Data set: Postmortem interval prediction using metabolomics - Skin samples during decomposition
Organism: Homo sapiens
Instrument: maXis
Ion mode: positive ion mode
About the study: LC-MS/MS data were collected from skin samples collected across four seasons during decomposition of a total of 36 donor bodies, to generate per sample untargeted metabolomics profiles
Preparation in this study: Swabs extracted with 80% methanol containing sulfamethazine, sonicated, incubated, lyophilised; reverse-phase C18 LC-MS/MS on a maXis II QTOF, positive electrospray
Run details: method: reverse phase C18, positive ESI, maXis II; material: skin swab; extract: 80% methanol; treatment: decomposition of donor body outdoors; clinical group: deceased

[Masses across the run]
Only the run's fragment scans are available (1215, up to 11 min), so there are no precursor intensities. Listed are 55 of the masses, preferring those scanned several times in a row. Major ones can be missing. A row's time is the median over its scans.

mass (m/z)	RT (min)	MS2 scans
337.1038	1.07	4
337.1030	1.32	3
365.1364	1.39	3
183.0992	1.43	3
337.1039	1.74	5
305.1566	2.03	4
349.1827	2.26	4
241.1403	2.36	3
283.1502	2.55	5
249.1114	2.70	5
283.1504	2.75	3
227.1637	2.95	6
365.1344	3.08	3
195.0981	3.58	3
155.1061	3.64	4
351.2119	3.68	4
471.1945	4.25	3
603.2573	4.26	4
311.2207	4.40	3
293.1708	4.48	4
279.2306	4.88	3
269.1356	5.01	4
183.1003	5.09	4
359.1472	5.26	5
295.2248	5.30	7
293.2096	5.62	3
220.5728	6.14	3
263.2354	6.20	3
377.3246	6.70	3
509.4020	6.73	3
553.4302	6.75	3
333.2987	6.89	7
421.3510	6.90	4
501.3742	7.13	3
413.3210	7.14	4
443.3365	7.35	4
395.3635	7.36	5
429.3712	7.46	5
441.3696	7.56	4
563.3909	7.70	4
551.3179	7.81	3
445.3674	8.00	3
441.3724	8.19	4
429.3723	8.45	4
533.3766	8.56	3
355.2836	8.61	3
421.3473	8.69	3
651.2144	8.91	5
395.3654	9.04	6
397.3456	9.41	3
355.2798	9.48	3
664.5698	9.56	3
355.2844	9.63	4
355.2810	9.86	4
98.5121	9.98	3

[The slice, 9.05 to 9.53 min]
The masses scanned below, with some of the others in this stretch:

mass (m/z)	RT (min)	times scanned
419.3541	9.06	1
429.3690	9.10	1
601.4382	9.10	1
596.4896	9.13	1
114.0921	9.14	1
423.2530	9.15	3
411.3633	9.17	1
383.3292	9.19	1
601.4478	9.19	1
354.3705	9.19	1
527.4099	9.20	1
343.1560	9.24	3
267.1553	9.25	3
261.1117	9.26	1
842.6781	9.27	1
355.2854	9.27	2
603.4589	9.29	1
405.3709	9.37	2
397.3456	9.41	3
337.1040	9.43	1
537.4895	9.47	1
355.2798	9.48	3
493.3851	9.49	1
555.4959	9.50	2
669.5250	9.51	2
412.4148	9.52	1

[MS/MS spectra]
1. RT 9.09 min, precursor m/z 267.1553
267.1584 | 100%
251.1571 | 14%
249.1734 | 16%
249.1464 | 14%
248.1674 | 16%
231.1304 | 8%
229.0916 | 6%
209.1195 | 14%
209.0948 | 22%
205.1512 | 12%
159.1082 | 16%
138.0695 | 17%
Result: Ion formula probably C13H24NaO4+. This scan alone may not settle the call.

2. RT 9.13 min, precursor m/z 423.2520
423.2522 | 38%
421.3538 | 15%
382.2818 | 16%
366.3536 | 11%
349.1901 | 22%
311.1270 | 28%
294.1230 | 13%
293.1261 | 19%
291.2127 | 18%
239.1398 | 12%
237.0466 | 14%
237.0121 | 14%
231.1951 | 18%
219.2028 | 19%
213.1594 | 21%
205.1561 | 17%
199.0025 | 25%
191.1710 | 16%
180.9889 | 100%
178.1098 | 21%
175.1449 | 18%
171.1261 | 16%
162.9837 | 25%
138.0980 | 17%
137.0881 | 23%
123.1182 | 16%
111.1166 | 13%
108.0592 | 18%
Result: Ion formula probably C20H40O7P+. This scan alone may not settle the call.

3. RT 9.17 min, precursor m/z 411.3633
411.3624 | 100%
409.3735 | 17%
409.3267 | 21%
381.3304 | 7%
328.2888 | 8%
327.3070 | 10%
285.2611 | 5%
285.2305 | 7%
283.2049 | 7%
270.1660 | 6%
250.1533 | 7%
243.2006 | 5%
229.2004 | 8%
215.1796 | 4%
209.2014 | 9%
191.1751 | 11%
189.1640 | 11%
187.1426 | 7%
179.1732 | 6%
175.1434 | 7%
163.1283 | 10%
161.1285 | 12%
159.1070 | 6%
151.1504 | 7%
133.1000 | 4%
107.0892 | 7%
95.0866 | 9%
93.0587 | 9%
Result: Ion formula probably C29H47O+. This scan alone may not settle the call.

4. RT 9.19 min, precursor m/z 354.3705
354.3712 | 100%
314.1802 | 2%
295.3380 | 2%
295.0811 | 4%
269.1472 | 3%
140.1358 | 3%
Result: Ion formula probably C23H48NO+. This scan alone may not settle the call.

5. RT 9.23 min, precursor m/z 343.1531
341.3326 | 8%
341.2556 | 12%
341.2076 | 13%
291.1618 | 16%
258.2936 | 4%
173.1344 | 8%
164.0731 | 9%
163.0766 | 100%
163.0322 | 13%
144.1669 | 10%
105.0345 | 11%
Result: [M+H]+ of C20H22O5; best candidate, uncertain: Di(propylene glycol) dibenzoate, CC(COCC(C)OC(=O)c1ccccc1)OC(=O)c1ccccc1. Class: Benzene and substituted derivatives. This scan alone may not settle the call.
Ranked candidates for C20H22O5 [M+H]+:
  Di(propylene glycol) dibenzoate, CC(COCC(C)OC(=O)c1ccccc1)OC(=O)c1ccccc1 (0.57)
  2-(2-benzoyloxypropoxy)propyl benzoate, CC(COC(=O)c1ccccc1)OCC(C)OC(=O)c1ccccc1 (0.10)
  3-(3-benzoyloxypropoxy)propyl benzoate, O=C(OCCCOCCCOC(=O)c1ccccc1)c1ccccc1 (0.09)
  2-(1-benzoyloxypropan-2-yloxy)propyl benzoate, CC(COC(=O)c1ccccc1)OC(C)COC(=O)c1ccccc1 (0.08)
  something else (0.16)
Annotated peaks:
  m/z 105.0345 C7H5O+
  m/z 163.0766 C10H11O2+
  m/z 173.1344 C13H17+

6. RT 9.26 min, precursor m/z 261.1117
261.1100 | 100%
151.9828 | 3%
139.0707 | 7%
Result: Ion formula probably C13H18NaO4+. Another ion of the same compound would help confirm this.

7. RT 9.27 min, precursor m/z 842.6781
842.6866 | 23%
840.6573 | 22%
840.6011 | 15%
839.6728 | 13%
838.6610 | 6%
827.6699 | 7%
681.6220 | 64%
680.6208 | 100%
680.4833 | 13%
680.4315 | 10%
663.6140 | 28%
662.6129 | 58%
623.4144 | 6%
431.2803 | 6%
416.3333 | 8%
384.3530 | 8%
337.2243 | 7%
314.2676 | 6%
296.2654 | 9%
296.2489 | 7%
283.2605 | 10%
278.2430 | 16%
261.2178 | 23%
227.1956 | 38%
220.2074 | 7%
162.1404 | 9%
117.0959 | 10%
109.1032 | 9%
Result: Ion formula probably C48H92NO10+. This scan alone may not settle the call.
Annotated peaks:
  m/z 220.2074 C15H26N+
  m/z 283.2605 C18H35O2+
  m/z 314.2676 C18H36NO3+
  m/z 337.2243 C16H33O7+
  m/z 431.2803 C26H39O5+
  m/z 662.6129 C42H80NO4+
  m/z 680.6208 C42H82NO5+
  m/z 681.6220 C46H81O3+

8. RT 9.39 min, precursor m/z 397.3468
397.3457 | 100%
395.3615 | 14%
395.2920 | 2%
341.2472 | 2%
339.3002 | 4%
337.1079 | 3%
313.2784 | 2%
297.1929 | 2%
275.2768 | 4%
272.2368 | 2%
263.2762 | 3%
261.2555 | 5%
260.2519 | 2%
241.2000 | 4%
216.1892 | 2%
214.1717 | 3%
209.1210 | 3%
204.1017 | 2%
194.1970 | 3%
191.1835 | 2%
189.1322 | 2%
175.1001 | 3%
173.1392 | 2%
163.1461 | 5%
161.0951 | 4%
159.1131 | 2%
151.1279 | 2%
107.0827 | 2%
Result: Ion formula probably C28H45O+. This scan alone may not settle the call.

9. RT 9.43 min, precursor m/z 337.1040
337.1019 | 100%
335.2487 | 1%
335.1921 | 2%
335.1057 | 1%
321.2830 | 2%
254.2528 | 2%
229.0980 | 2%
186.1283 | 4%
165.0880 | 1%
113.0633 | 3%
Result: Ion formula C18H18NaO5+; adduct and structure open. Another ion of the same compound would help confirm this.

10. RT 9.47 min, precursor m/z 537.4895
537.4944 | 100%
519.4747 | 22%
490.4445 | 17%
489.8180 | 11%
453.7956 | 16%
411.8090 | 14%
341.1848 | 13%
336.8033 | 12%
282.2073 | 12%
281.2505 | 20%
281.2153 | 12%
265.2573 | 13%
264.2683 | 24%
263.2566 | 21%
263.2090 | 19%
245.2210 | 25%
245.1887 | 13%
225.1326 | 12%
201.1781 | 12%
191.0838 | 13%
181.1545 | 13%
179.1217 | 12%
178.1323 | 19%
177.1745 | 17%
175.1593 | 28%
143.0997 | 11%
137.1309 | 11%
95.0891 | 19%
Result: Ion formula probably C34H65O4+. The call may need more than this one scan. Some main peaks are unassigned, so the spectrum may be mixed.

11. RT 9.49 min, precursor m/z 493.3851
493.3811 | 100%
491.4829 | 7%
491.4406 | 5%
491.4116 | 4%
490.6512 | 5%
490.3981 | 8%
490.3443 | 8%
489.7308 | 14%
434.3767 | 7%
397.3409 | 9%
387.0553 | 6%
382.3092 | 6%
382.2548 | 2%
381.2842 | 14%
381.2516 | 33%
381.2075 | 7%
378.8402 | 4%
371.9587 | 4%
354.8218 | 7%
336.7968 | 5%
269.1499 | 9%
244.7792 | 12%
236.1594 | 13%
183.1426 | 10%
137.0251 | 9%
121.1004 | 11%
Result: Ion formula probably C28H54NaO5+. This scan alone may not settle the call.

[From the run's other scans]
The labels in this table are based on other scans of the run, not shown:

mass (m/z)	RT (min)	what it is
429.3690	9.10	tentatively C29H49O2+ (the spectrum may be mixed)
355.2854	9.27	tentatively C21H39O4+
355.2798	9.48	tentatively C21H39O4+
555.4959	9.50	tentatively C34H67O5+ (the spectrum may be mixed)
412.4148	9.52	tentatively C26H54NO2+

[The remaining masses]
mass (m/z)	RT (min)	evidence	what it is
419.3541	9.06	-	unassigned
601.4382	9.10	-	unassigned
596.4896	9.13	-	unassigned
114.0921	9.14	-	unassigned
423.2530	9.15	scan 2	tentatively C20H40O7P+
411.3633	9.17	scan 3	tentatively C29H47O+
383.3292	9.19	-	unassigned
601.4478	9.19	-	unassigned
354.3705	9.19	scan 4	tentatively C23H48NO+
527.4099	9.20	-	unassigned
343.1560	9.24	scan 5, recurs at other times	tentatively Di(propylene glycol) dibenzoate, C20H22O5 [M+H]+, usually a lab contaminant (perhaps background, or a peak's tail)
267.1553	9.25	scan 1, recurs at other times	tentatively C13H24NaO4+ (perhaps background, or a peak's tail)
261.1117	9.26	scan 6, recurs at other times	tentatively C13H18NaO4+ (perhaps background, or a peak's tail)
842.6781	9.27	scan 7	tentatively C48H92NO10+
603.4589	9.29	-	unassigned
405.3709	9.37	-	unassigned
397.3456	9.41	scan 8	tentatively C28H45O+
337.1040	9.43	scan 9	probably C18H18NaO5+
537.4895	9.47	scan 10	tentatively C34H65O4+ (the spectrum may be mixed)
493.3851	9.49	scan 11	tentatively C28H54NaO5+
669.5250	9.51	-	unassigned